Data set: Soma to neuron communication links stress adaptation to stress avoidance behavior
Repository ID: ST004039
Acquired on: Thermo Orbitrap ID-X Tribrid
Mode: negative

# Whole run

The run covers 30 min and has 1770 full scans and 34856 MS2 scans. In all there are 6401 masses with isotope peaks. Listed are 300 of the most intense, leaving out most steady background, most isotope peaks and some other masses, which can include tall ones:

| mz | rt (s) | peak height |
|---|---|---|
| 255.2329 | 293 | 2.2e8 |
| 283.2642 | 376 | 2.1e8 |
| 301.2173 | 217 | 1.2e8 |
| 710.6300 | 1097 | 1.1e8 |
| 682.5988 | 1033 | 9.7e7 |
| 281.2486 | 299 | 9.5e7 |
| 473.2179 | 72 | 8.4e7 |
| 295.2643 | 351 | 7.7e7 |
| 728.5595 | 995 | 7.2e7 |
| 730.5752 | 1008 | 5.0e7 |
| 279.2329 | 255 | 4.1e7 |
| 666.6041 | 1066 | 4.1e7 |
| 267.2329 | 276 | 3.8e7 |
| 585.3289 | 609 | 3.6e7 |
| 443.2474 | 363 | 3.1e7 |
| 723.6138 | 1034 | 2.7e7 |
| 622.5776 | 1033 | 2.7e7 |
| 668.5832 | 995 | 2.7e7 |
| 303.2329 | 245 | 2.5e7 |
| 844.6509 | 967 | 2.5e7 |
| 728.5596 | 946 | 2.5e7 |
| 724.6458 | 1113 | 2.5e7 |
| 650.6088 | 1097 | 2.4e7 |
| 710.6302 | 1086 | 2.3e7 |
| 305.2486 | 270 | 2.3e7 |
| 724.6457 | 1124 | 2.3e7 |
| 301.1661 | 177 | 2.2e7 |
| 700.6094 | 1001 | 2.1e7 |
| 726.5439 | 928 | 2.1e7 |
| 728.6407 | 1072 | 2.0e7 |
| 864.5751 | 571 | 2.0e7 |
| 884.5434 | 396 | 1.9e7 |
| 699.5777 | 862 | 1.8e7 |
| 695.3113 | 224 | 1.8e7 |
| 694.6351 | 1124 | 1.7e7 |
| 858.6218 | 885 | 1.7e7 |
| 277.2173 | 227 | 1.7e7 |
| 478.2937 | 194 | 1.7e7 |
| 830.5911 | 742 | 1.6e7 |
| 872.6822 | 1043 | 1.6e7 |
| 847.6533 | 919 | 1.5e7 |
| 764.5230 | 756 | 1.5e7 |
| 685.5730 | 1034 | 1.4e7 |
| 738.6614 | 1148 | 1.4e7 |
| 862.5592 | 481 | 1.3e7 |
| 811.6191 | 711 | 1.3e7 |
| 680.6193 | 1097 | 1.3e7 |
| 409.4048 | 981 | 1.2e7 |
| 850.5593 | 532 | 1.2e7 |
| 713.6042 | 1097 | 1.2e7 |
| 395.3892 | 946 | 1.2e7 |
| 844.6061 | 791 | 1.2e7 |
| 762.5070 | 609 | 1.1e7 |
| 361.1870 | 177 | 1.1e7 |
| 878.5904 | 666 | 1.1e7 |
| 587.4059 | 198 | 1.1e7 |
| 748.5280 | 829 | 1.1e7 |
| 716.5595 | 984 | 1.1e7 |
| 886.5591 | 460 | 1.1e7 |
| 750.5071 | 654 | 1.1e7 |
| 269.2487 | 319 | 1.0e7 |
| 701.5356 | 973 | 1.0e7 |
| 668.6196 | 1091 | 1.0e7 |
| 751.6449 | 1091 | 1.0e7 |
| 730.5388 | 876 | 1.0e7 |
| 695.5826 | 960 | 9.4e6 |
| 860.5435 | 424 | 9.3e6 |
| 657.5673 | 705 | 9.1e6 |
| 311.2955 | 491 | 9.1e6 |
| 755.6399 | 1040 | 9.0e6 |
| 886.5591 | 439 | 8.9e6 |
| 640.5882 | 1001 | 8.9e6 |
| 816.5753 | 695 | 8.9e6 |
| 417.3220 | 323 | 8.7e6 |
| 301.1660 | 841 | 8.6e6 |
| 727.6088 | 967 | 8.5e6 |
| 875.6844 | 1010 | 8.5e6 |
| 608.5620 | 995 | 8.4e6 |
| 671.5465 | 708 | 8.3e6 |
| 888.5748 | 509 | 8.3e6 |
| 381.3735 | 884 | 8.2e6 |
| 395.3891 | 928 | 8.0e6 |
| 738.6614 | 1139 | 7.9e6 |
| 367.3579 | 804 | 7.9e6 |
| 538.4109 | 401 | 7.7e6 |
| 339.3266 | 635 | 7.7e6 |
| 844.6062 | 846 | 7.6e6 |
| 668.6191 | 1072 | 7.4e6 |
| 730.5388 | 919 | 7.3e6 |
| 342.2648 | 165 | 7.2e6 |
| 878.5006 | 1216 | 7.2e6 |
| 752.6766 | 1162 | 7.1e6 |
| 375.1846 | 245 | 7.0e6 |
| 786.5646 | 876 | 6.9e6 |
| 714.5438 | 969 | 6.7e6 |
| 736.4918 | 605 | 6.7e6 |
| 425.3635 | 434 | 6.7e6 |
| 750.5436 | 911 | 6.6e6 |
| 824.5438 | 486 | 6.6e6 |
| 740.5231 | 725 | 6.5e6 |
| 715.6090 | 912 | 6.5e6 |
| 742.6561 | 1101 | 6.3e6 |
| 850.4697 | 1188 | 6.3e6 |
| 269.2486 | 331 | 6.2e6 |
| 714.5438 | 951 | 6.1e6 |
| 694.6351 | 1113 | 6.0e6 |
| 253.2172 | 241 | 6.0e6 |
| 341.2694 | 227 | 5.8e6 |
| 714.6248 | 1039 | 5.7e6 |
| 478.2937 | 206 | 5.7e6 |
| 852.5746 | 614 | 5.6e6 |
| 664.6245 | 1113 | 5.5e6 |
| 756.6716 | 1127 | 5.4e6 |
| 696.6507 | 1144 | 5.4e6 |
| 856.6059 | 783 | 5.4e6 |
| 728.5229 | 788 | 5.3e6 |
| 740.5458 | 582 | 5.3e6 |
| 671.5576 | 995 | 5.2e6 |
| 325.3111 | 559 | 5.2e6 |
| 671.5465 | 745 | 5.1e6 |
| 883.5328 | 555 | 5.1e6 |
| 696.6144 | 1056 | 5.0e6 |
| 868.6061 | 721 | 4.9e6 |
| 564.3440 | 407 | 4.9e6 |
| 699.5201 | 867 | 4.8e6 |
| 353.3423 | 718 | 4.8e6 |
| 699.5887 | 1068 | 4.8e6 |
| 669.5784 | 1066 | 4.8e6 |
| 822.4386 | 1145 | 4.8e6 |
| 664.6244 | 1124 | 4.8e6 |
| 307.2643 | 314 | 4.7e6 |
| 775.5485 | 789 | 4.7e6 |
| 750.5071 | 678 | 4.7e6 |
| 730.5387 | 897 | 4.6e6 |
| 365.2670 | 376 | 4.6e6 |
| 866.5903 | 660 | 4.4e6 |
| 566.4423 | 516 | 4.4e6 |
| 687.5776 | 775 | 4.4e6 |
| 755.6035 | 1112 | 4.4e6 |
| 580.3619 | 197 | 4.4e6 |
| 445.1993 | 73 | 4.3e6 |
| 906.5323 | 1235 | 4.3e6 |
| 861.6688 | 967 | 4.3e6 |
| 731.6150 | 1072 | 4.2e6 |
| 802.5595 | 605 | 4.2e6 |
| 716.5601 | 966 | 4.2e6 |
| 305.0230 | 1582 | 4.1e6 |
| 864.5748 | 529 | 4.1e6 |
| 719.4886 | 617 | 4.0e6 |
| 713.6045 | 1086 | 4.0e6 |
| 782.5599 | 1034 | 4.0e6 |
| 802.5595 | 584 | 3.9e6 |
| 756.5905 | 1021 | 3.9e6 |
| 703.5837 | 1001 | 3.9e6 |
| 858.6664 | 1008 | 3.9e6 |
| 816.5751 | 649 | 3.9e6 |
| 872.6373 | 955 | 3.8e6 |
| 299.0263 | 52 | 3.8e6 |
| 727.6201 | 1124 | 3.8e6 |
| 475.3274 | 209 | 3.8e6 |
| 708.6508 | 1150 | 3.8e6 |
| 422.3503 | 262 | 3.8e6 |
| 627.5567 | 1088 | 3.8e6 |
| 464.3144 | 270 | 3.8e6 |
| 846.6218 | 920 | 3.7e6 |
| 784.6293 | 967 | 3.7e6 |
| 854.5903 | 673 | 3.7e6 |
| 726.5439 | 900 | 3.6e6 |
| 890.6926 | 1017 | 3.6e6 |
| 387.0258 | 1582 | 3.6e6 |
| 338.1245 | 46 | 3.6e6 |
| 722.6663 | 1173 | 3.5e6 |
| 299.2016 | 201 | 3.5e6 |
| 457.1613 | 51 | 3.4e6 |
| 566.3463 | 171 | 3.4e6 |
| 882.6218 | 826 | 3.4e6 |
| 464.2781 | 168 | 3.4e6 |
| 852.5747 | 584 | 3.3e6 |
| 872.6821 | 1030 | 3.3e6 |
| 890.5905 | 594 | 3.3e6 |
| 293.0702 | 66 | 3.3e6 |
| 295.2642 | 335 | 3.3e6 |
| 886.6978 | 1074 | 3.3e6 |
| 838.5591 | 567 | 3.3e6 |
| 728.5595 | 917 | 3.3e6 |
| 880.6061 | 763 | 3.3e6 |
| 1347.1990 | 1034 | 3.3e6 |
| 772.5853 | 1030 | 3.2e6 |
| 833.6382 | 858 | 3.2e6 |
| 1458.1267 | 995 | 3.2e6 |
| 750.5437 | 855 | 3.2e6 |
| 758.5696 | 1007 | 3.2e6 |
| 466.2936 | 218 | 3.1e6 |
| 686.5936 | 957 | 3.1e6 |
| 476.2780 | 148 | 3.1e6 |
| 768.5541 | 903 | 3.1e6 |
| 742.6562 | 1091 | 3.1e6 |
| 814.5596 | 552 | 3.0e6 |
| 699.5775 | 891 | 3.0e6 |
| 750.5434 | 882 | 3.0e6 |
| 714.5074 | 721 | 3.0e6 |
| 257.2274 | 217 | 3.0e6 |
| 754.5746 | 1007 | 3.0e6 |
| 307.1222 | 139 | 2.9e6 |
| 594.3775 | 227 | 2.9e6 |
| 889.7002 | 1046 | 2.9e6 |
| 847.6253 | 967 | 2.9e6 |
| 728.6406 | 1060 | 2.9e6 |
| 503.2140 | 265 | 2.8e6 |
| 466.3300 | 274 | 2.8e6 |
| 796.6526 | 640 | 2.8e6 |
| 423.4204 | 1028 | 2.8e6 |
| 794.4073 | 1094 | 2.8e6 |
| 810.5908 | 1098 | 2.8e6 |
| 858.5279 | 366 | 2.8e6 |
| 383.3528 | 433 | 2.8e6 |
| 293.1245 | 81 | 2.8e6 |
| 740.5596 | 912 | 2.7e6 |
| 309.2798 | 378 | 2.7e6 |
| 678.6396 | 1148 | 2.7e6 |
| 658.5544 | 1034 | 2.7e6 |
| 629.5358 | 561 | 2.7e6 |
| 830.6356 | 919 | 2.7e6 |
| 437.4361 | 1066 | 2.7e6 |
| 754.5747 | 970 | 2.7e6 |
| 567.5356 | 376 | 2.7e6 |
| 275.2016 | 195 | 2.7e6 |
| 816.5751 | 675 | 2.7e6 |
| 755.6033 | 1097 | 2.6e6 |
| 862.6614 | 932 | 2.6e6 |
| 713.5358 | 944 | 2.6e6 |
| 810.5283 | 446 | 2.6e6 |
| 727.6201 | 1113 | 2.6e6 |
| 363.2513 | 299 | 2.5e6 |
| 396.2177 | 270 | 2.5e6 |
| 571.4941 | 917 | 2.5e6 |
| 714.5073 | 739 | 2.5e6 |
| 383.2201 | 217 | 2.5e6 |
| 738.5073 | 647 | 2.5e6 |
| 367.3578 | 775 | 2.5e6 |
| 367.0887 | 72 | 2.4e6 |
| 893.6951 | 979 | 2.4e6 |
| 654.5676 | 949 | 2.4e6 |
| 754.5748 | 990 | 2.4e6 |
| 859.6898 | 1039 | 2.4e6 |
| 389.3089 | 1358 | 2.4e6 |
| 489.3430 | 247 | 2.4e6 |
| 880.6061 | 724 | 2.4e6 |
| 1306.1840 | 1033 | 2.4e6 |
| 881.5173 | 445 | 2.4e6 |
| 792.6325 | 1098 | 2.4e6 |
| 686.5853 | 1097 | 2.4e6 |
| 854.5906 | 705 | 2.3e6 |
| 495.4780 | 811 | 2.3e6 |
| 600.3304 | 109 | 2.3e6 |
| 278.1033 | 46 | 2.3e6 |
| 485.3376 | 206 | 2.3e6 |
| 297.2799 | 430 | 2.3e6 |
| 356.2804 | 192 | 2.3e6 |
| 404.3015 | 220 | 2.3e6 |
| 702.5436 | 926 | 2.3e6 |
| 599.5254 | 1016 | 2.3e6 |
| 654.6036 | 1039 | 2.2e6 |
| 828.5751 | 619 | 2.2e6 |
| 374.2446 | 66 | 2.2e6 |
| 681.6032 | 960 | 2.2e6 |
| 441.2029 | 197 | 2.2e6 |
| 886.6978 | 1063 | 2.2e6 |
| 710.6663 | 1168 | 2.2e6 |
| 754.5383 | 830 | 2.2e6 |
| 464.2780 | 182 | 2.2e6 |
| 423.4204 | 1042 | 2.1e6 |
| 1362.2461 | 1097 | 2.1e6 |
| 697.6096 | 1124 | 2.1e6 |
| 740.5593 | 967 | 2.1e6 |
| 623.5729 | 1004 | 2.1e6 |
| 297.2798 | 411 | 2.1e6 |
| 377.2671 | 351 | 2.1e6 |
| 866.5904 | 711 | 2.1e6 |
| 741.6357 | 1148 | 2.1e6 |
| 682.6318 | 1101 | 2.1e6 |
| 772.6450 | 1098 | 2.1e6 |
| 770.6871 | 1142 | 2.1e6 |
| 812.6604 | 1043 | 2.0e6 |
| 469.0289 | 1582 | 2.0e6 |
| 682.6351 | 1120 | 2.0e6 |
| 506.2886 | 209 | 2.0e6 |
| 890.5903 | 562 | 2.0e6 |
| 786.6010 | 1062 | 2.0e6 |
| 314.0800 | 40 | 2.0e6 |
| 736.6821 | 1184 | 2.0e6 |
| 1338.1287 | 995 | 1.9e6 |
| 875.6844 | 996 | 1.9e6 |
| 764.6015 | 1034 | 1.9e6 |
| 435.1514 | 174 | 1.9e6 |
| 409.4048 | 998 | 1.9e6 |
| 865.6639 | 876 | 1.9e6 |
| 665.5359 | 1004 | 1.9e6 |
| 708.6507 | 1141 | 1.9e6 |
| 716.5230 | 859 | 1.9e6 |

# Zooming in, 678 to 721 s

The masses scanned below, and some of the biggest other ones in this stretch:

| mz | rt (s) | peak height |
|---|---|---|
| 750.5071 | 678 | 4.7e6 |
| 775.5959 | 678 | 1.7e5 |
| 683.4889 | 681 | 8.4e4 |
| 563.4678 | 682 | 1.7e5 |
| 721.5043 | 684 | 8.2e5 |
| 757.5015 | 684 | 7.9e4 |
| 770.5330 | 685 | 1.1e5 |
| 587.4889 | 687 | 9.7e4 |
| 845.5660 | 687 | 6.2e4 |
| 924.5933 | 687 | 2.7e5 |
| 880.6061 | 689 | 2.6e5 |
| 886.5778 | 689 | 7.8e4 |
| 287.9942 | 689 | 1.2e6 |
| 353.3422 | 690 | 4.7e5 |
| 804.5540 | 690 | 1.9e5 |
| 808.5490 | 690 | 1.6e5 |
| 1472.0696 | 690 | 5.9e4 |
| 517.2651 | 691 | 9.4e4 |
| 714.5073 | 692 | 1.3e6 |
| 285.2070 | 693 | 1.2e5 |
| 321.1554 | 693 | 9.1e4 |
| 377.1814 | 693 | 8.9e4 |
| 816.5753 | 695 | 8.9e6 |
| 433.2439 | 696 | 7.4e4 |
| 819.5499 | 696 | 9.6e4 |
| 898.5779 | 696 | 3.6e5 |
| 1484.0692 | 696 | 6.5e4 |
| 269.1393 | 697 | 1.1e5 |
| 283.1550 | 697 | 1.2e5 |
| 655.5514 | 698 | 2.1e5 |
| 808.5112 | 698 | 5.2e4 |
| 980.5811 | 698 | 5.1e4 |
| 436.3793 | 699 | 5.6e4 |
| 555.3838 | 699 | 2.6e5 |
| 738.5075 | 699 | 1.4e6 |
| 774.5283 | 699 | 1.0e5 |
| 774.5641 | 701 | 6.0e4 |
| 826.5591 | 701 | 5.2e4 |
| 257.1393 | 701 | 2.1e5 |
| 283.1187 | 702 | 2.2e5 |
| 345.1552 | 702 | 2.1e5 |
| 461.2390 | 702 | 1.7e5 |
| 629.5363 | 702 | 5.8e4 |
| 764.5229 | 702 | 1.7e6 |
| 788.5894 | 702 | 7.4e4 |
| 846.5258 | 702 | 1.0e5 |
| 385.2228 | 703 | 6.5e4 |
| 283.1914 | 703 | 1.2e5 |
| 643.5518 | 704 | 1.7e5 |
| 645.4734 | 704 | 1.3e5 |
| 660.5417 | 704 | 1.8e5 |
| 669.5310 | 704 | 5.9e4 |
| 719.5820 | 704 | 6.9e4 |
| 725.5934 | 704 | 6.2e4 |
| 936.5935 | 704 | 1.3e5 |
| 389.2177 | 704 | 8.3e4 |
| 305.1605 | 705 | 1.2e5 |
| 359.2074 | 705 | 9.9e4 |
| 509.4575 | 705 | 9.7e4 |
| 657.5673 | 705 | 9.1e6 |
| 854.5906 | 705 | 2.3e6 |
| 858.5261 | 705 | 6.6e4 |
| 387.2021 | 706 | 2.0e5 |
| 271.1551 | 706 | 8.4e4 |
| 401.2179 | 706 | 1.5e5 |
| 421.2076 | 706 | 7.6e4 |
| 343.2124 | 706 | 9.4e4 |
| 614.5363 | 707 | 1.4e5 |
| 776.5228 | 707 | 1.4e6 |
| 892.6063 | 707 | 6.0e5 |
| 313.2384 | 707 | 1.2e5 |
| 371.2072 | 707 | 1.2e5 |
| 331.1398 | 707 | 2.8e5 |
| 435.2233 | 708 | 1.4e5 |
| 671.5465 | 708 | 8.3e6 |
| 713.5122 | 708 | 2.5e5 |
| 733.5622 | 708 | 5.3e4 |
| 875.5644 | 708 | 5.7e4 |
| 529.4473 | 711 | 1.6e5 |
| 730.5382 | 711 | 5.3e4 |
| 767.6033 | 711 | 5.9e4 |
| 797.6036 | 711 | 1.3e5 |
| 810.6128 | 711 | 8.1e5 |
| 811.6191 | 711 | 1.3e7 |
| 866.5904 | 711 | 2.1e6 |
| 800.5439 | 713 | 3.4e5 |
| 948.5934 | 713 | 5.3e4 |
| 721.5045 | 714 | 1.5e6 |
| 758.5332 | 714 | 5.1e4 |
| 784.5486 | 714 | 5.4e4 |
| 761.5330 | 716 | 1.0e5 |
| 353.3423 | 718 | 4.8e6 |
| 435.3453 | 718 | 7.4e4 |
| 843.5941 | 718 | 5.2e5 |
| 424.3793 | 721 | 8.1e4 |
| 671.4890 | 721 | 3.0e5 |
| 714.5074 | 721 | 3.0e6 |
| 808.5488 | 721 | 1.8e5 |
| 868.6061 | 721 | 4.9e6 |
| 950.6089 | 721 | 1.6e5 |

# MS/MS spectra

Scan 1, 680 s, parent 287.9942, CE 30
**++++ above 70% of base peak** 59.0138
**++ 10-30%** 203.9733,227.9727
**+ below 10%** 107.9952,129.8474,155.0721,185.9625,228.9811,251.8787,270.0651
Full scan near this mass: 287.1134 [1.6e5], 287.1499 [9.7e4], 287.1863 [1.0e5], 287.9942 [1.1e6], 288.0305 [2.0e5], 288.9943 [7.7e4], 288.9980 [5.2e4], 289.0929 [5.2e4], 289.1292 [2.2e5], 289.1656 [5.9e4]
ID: Losses from the precursor: C2H4O2 to 227.9727. Formula candidates: C8H8N3O5P2- 0.61. Top candidate: [M-H]- of C8H9N3O5P2. Assuming C8H8N3O5P2-: assigned product ions: 227.9727 C6H4N3O3P2-, 203.9733 C4H4N3O3P2-, 59.0138 C2H3O2-.

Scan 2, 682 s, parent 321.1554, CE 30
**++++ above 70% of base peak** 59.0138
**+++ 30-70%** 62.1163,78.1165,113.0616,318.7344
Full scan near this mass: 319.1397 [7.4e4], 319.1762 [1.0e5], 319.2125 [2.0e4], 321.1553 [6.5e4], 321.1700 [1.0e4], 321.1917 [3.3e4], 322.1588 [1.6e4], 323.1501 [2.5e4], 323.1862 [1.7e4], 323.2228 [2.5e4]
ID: Ion formula C14H25O8-; adduct and structure open.
Fragment ions: 113.0616 = C6H9O2-; 59.0138 = C2H3O2-

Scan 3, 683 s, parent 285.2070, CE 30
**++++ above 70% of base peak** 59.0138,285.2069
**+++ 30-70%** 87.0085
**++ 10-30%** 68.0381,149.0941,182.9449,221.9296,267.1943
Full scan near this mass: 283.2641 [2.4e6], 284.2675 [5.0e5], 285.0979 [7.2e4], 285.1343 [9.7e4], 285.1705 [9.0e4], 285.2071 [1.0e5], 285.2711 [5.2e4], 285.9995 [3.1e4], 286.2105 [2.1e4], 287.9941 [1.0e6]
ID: Ion formula C16H29O4-; adduct and structure open. A better scan would help confirm this. The spectrum may be mixed.
Fragment ions: 285.2069 = precursor; 87.0085 = C3H3O3- loss of C13H26O; 59.0138 = C2H3O2-

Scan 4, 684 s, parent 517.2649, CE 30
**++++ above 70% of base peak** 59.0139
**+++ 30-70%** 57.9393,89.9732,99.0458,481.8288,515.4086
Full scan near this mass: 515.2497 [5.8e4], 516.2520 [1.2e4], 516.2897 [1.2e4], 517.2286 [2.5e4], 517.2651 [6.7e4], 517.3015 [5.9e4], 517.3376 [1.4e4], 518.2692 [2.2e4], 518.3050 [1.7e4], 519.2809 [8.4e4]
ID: Ion formula probably C25H41O11-. A better scan would help confirm this. Much of the strong signal is not assigned to this ion. The spectrum may be mixed.

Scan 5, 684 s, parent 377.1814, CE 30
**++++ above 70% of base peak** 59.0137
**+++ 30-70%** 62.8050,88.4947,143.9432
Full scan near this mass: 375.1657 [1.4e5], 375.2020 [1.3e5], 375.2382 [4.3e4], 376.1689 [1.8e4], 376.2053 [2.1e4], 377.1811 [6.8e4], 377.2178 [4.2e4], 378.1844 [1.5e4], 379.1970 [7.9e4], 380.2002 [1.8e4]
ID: Ion formula probably C17H29O9-. A better scan would help confirm this. Much of the strong signal is not assigned to this ion.

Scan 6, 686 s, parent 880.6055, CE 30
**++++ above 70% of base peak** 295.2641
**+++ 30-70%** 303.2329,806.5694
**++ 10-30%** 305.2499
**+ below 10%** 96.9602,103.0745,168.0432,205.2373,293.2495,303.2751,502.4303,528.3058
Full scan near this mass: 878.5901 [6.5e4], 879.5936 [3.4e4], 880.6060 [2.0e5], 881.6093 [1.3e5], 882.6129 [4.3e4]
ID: phosphatidylcholine; PC 19:1_20:4; C47H84NO8P; [M+CH3COO]-.
Fragment ions: 806.5694 = C46H81NO8P- loss of C3H6O2; 303.2329 = C20H31O2-; 295.2641 = C19H35O2-; 293.2495 = C19H33O2-; 168.0432 = C4H11NO4P-

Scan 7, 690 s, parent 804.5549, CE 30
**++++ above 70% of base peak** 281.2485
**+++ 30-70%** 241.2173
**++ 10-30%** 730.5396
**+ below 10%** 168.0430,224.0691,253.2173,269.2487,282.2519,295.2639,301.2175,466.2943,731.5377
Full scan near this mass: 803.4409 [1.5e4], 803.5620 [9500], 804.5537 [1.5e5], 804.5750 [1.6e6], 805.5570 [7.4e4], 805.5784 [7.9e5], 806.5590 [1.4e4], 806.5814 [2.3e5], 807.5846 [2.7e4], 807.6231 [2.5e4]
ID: Likely formula C46H80NO8P ([M-H]-, ion C46H79NO8P-).
Fragment ions: 466.2943 = C22H45NO7P-; 301.2175 = C20H29O2-; 295.2639 = C19H35O2-; 281.2485 = C18H33O2-; 269.2487 = C17H33O2-; 253.2173 = C16H29O2-; 241.2173 = C15H29O2-

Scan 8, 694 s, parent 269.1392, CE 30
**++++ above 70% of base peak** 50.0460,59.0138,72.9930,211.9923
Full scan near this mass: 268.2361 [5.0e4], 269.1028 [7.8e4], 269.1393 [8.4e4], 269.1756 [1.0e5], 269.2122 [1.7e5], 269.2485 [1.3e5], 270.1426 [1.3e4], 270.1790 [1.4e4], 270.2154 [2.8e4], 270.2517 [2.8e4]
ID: Ion formula C14H21O5-; adduct and structure open.
Fragment ions: 72.9930 = C2HO3- loss of C12H20O2; 59.0138 = C2H3O2-

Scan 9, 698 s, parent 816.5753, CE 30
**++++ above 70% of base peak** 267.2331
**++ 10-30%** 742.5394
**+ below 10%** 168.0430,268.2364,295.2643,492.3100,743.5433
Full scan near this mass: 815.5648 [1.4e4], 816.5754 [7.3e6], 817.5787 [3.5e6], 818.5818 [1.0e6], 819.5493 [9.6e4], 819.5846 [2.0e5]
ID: phosphatidylcholine; PC 17:1_17:1; C42H80NO8P; [M+CH3COO]-.
Fragment ions: 742.5394 = C41H77NO8P- loss of C3H6O2; 492.3100 = C24H47NO7P-; 267.2331 = C17H31O2-

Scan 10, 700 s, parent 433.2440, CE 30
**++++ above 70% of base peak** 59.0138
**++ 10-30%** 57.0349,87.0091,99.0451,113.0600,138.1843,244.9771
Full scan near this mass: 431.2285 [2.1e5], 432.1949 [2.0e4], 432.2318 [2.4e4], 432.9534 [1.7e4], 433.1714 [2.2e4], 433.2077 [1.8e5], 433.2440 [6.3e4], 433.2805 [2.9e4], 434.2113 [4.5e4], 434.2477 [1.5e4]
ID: Ion formula probably C21H37O9-. The spectrum may be mixed.
Fragment ions: 113.0600 = C6H9O2-; 99.0451 = C5H7O2-; 87.0091 = C3H3O3-; 59.0138 = C2H3O2-; 57.0349 = C3H5O-

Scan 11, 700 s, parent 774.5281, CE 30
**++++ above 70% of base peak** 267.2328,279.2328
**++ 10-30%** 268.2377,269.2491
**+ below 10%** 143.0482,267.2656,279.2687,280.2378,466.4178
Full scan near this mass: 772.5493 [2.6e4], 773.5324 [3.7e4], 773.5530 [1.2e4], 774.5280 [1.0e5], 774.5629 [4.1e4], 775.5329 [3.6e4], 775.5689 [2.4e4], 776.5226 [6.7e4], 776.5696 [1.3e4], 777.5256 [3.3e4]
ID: Tentatively the lipid PE 34:2 (C39H74NO8P, [M+CH3COO]-). This ion alone may not settle the call.
Fragment ions: 279.2687 = C19H35O-; 279.2328 = C18H31O2-; 269.2491 = C17H33O2-; 267.2328 = C17H31O2-; 143.0482 = C3H12O4P-

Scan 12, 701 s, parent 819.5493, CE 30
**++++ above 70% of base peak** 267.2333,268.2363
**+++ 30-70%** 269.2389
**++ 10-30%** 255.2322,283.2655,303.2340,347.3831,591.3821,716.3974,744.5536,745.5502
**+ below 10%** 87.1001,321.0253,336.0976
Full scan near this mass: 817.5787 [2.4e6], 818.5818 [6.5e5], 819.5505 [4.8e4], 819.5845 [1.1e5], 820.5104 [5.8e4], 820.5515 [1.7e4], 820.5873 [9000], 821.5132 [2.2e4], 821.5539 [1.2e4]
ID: Comes out with scan 9, and the two masses fit one molecule, C42H80NO8P, as [M+CH3COO]- there and [M+NO3]- here. Going by this scan only: Unknown. The spectrum may be mixed.

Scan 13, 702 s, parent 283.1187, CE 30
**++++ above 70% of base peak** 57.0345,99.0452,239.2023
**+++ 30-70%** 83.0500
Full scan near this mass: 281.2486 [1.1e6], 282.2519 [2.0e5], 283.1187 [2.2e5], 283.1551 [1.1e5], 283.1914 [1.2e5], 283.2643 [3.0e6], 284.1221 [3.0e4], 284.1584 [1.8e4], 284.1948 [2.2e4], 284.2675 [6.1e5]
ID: Ion formula C14H19O6-; adduct and structure open. A better scan would help confirm this. The spectrum may be mixed.
Fragment ions: 99.0452 = C5H7O2- loss of C9H12O4; 83.0500 = C5H7O-; 57.0345 = C3H5O-

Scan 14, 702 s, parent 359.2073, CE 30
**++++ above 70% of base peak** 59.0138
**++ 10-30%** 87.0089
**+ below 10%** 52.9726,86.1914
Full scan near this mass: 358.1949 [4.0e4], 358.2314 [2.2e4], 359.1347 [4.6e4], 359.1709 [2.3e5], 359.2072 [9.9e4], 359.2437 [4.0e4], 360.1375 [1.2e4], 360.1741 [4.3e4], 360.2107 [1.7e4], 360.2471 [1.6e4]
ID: Ion formula C18H31O7-; adduct and structure open. The spectrum may be mixed.
Fragment ions: 87.0089 = C3H3O3-; 59.0138 = C2H3O2-

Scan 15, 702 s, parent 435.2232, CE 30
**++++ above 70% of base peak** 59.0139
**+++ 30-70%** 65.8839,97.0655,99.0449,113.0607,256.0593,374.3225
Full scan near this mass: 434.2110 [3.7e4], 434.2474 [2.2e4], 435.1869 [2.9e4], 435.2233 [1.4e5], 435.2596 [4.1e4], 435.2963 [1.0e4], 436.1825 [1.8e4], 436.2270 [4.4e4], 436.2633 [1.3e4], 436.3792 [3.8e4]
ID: Ion formula probably C20H35O10-.
Fragment ions: 113.0607 = C6H9O2-; 99.0449 = C5H7O2-; 97.0655 = C6H9O-; 59.0139 = C2H3O2-

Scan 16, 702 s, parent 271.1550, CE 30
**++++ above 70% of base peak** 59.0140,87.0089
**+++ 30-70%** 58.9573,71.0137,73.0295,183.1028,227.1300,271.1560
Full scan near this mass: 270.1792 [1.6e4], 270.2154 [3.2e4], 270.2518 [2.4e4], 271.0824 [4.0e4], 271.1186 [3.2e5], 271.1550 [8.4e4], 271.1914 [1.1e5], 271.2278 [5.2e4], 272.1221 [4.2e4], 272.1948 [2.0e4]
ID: Ion formula probably C14H23O5-. The spectrum may be mixed.
Fragment ions: 271.1560 = precursor; 183.1028 = C10H15O3- loss of C4H8O2; 87.0089 = C3H3O3- loss of C11H20O2; 73.0295 = C3H5O2- loss of C11H18O3; 71.0137 = C3H3O2-; 59.0140 = C2H3O2-

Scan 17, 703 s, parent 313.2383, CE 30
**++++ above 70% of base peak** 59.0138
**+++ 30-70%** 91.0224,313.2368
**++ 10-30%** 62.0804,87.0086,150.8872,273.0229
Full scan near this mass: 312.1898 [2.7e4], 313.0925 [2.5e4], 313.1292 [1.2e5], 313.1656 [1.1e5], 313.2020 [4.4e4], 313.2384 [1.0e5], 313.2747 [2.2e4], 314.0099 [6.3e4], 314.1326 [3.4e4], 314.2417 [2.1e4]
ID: Ion formula probably C18H33O4-. The spectrum may be mixed.
Fragment ions: 313.2368 = precursor; 87.0086 = C3H3O3-; 59.0138 = C2H3O2-

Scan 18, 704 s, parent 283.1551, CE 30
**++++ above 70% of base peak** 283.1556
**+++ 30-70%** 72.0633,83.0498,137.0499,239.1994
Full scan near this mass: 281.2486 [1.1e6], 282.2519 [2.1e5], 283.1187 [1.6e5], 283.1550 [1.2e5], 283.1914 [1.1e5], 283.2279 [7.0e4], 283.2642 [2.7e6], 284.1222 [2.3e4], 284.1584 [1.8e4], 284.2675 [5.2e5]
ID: Ion formula probably C15H23O5-. The spectrum may be mixed.

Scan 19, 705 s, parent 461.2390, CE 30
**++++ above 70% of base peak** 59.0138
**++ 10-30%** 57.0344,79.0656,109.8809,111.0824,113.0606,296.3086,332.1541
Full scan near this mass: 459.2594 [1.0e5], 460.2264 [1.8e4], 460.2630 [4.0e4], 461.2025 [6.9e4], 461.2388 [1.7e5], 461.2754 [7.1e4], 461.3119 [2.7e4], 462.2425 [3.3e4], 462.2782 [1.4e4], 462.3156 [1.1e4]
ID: Ion formula probably C22H37O10-. A better scan would help confirm this.
Fragment ions: 113.0606 = C6H9O2-; 111.0824 = C7H11O-; 59.0138 = C2H3O2-; 57.0344 = C3H5O-

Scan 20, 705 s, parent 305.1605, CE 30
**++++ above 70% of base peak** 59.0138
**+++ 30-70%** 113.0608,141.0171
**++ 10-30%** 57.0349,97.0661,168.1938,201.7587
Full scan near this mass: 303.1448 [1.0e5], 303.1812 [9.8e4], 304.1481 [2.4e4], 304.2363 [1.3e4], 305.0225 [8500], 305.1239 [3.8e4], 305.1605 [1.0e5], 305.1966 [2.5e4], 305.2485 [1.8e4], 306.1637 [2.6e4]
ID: Ion formula C14H25O7-; adduct and structure open. A better scan would help confirm this.
Fragment ions: 113.0608 = C6H9O2- loss of C8H16O5; 97.0661 = C6H9O-; 59.0138 = C2H3O2-; 57.0349 = C3H5O-

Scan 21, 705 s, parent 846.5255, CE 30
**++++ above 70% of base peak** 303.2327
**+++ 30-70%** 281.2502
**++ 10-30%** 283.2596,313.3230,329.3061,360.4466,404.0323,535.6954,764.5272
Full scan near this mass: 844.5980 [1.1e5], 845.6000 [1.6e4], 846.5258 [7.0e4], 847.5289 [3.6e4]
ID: Ion formula probably C45H78NNaO10P-. This ion alone may not settle the call.

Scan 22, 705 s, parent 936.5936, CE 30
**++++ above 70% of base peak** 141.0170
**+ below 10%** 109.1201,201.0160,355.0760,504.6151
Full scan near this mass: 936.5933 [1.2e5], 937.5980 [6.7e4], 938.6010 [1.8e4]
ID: Ion formula probably C49H88NNaO12P-. This ion alone may not settle the call.
Fragment ions: 141.0170 = C4H6NaO4-

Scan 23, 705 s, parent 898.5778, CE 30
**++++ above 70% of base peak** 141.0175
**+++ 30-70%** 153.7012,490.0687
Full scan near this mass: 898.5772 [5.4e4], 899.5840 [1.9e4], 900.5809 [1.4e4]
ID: Ion formula probably C46H86NNaO12P-. This ion alone may not settle the call.
Fragment ions: 141.0175 = C4H6NaO4-

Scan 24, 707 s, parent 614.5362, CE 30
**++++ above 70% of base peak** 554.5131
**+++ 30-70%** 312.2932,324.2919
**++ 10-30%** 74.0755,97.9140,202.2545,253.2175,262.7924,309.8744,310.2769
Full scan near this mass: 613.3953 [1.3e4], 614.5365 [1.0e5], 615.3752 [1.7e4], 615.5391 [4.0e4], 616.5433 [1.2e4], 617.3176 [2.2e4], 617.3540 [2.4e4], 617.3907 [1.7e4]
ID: Ion formula C36H72NO6-; adduct and structure open. A better scan would help confirm this.

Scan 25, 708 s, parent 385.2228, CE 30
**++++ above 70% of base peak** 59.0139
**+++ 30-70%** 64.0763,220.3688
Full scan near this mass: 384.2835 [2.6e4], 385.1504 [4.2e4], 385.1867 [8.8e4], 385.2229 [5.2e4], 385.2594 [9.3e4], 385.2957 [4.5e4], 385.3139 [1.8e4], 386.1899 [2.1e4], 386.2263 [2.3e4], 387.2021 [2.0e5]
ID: Ion formula probably C20H33O7-. A better scan would help confirm this. The spectrum may be mixed.
Fragment ions: 59.0139 = C2H3O2-

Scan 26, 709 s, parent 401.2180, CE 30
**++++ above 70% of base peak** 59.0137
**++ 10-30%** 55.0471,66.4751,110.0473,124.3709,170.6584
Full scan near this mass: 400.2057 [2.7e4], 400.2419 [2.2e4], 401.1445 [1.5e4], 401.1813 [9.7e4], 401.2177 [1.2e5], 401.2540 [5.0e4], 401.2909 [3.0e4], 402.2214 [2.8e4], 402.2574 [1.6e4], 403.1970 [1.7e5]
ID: Ion formula probably C20H33O8-. The spectrum may be mixed.
Fragment ions: 59.0137 = C2H3O2-

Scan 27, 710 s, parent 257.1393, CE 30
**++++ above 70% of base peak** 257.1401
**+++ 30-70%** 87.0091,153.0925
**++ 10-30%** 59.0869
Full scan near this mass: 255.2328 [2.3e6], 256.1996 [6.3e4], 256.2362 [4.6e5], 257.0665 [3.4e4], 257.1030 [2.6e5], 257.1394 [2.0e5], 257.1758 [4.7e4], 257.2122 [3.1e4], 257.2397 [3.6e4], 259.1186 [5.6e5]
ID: Ion formula C13H21O5-; adduct and structure open.
Fragment ions: 257.1401 = precursor; 153.0925 = C9H13O2- loss of C4H8O3; 87.0091 = C3H3O3- loss of C10H18O2; 59.0869 = C4H11- loss of C9H10O5

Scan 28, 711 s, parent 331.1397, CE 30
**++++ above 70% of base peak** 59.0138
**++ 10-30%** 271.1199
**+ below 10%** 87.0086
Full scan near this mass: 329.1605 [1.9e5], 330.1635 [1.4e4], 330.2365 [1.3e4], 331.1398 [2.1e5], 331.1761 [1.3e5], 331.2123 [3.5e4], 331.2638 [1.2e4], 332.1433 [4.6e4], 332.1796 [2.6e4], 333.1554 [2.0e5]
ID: Ion formula C15H23O8-; adduct and structure open.
Fragment ions: 87.0086 = C3H3O3-; 59.0138 = C2H3O2-

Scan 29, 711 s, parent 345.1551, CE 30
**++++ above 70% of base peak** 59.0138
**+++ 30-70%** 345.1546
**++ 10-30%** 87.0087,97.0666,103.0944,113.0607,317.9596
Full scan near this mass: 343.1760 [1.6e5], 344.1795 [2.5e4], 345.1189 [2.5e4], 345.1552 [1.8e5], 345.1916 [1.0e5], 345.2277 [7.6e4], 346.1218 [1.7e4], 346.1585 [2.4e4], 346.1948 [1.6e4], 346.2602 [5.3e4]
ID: Ion formula C16H25O8-; adduct and structure open.
Fragment ions: 345.1546 = precursor; 113.0607 = C6H9O2-; 97.0666 = C6H9O-; 87.0087 = C3H3O3-; 59.0138 = C2H3O2-

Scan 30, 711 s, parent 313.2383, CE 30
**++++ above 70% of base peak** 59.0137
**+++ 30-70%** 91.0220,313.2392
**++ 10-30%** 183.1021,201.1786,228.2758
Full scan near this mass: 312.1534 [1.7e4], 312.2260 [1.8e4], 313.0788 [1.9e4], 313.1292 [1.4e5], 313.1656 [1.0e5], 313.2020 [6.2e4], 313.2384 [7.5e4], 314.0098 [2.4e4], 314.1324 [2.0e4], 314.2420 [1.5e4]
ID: Ion formula C18H33O4-; adduct and structure open.
Fragment ions: 313.2392 = precursor; 183.1021 = C10H15O3- loss of C8H18O; 59.0137 = C2H3O2-

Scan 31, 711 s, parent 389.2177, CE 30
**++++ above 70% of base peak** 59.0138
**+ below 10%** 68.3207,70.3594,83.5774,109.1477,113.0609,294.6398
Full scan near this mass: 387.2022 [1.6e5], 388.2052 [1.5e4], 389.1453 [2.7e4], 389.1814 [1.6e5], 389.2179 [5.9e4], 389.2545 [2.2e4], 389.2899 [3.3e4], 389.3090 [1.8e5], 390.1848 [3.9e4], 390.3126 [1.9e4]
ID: Ion formula C19H33O8-; adduct and structure open. The spectrum may be mixed.
Fragment ions: 113.0609 = C6H9O2-; 59.0138 = C2H3O2-

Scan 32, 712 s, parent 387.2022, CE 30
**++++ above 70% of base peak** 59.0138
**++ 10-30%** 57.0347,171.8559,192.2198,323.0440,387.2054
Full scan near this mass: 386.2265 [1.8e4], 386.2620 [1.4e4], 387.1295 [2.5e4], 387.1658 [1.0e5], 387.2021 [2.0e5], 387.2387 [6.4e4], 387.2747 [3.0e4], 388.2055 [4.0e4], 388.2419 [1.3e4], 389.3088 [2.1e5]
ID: Ion formula C19H31O8-; adduct and structure open.
Fragment ions: 387.2054 = precursor; 59.0138 = C2H3O2-; 57.0347 = C3H5O-

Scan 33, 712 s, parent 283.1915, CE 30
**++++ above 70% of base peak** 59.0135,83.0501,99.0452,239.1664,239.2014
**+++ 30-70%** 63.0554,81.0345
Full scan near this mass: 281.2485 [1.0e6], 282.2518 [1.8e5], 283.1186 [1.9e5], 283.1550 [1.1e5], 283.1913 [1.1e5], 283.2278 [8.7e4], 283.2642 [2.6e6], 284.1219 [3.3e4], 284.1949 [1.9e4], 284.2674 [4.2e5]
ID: Ion formula C16H27O4-; adduct and structure open.
Fragment ions: 239.2014 = C15H27O2- loss of CO2; 99.0452 = C5H7O2- loss of C11H20O2; 83.0501 = C5H7O-; 81.0345 = C5H5O-; 59.0135 = C2H3O2-

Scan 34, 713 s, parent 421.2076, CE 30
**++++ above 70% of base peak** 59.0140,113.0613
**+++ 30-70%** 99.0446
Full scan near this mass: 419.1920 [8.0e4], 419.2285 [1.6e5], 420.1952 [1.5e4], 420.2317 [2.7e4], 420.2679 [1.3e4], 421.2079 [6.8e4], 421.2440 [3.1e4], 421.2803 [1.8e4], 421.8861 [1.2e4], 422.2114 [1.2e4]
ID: Ion formula probably C19H33O10-.
Fragment ions: 113.0613 = C6H9O2-; 99.0446 = C5H7O2-; 59.0140 = C2H3O2-

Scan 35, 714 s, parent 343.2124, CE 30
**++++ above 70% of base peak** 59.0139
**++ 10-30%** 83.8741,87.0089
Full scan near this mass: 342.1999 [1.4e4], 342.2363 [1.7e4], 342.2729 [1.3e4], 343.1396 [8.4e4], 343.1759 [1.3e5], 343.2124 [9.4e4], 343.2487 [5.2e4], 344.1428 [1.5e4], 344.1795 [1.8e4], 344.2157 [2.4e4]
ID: Ion formula C18H31O6-; adduct and structure open.
Fragment ions: 87.0089 = C3H3O3-; 59.0139 = C2H3O2-

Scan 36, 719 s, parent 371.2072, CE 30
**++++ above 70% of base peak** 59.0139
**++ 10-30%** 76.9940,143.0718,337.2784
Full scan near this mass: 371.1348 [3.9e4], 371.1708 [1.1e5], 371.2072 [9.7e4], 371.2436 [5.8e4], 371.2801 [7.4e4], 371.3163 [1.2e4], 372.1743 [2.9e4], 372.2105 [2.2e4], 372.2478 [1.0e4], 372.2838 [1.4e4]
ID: Ion formula C19H31O7-; adduct and structure open.
Fragment ions: 143.0718 = C7H11O3-; 59.0139 = C2H3O2-

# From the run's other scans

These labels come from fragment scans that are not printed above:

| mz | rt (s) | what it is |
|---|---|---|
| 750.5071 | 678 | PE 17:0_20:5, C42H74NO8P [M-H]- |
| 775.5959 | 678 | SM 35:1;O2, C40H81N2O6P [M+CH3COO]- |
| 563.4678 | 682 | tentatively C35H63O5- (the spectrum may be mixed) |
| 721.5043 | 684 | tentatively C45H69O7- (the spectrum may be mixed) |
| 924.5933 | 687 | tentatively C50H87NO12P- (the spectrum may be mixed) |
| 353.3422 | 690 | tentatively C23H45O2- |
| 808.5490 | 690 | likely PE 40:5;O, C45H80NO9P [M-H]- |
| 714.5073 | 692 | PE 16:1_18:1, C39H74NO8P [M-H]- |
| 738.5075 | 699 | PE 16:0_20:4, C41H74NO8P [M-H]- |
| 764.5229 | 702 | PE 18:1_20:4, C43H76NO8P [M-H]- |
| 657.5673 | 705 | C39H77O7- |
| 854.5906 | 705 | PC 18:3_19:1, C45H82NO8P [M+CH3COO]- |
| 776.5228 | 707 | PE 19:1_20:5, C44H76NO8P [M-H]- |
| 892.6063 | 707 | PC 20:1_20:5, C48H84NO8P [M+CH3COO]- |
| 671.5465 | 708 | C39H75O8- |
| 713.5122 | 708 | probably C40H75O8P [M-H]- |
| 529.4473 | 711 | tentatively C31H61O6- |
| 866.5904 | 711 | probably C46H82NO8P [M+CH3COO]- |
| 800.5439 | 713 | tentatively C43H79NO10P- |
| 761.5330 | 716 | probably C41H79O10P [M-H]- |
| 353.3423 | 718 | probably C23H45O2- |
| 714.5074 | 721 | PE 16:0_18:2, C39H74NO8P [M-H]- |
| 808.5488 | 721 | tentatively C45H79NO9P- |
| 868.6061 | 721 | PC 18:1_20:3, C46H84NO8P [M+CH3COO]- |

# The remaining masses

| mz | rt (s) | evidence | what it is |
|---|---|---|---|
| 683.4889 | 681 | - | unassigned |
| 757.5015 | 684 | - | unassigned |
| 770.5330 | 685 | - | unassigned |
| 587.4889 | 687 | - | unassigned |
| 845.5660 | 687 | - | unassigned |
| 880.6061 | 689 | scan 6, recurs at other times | PC 19:1_20:4, C47H84NO8P [M+CH3COO]- (perhaps background, or a peak's tail) |
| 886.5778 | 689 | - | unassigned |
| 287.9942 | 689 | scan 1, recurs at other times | unassigned (perhaps background, or a peak's tail) |
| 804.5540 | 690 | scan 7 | probably C46H80NO8P [M-H]- |
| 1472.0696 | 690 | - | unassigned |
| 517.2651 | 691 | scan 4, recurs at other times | tentatively C25H41O11- (the spectrum may be mixed) (perhaps background, or a peak's tail) |
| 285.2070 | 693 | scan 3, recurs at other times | probably C16H29O4- (the spectrum may be mixed) (perhaps background, or a peak's tail) |
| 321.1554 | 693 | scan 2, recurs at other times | C14H25O8- (perhaps background, or a peak's tail) |
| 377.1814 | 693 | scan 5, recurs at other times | tentatively C17H29O9- (the spectrum may be mixed) (perhaps background, or a peak's tail) |
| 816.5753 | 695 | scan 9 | PC 17:1_17:1, C42H80NO8P [M+CH3COO]- |
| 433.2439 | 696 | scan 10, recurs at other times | tentatively C21H37O9- (the spectrum may be mixed) (perhaps background, or a peak's tail) |
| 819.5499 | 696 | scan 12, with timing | probably [M+NO3]- of the molecule that gives 816.5753 (PC 17:1_17:1) |
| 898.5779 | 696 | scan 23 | tentatively C46H86NNaO12P- |
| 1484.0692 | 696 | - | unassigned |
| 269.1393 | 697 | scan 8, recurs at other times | C14H21O5- (perhaps background, or a peak's tail) |
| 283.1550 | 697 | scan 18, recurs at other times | tentatively C15H23O5- (the spectrum may be mixed) (perhaps background, or a peak's tail) |
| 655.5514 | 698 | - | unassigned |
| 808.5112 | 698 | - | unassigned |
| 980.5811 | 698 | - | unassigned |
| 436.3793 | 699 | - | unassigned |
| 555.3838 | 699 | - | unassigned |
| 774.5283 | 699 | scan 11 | tentatively PE 34:2, C39H74NO8P [M+CH3COO]- |
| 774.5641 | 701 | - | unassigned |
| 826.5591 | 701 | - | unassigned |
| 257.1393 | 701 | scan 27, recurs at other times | C13H21O5- (perhaps background, or a peak's tail) |
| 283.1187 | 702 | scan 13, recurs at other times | probably C14H19O6- (the spectrum may be mixed) (perhaps background, or a peak's tail) |
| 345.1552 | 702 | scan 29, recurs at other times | C16H25O8- (perhaps background, or a peak's tail) |
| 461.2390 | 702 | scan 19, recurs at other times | tentatively C22H37O10- (perhaps background, or a peak's tail) |
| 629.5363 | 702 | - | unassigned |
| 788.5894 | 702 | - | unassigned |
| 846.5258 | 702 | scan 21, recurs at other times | tentatively C45H78NNaO10P- (perhaps background, or a peak's tail) |
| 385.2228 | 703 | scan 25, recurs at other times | tentatively C20H33O7- (the spectrum may be mixed) (perhaps background, or a peak's tail) |
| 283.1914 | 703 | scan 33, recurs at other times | C16H27O4- (perhaps background, or a peak's tail) |
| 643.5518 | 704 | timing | probably [M+HCOO]- of the molecule that gives 657.5673 (C37H74O5) |
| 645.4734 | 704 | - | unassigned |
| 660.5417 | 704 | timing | probably [M+NO3]- of the molecule that gives 657.5673 (C37H74O5) |
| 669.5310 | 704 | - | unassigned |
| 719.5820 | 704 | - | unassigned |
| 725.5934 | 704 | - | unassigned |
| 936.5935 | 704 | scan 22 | tentatively C49H88NNaO12P- |
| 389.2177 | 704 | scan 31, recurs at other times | C19H33O8- (the spectrum may be mixed) (perhaps background, or a peak's tail) |
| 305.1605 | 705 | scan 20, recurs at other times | probably C14H25O7- (perhaps background, or a peak's tail) |
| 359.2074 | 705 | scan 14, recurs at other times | C18H31O7- (the spectrum may be mixed) (perhaps background, or a peak's tail) |
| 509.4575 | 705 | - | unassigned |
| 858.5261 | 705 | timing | probably [M-H+CH3COONa]- of the molecule that gives 776.5228 (PE 19:1_20:5) |
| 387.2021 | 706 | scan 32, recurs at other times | C19H31O8- (perhaps background, or a peak's tail) |
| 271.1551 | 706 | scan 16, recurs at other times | tentatively C14H23O5- (the spectrum may be mixed) (perhaps background, or a peak's tail) |
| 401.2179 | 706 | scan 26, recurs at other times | tentatively C20H33O8- (the spectrum may be mixed) (perhaps background, or a peak's tail) |
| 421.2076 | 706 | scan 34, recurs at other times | tentatively C19H33O10- (perhaps background, or a peak's tail) |
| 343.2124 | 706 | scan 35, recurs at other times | C18H31O6- (perhaps background, or a peak's tail) |
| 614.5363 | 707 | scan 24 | probably C36H72NO6- |
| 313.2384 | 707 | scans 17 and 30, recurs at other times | tentatively C18H33O4- (the spectrum may be mixed) (perhaps background, or a peak's tail) |
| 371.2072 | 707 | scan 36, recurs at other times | C19H31O7- (perhaps background, or a peak's tail) |
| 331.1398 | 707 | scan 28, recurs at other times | C15H23O8- (perhaps background, or a peak's tail) |
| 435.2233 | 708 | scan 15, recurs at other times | tentatively C20H35O10- (perhaps background, or a peak's tail) |
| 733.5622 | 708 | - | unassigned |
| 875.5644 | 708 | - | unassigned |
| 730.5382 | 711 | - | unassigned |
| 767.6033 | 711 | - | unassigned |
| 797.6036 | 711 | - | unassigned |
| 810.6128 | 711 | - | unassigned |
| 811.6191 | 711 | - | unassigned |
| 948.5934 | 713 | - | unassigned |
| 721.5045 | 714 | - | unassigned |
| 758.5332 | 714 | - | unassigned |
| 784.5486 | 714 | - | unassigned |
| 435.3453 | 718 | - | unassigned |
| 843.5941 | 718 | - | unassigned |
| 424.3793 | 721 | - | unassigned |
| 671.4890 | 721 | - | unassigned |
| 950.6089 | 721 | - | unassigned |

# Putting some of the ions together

- At 695 s, 2 masses probably come from one molecule, PC 17:1_17:1 (C42H80NO8P): 816.5753 [M+CH3COO]- and 819.5499 [M+NO3]-.
- At 705 s, 3 masses probably come from one molecule, C37H74O5: 657.5673 [M+CH3COO]-, 643.5518 [M+HCOO]- and 660.5417 [M+NO3]-.
- At 707 s, 2 masses probably come from one molecule, PE 19:1_20:5 (C44H76NO8P): 776.5228 [M-H]- and 858.5261 [M-H+CH3COONa]-.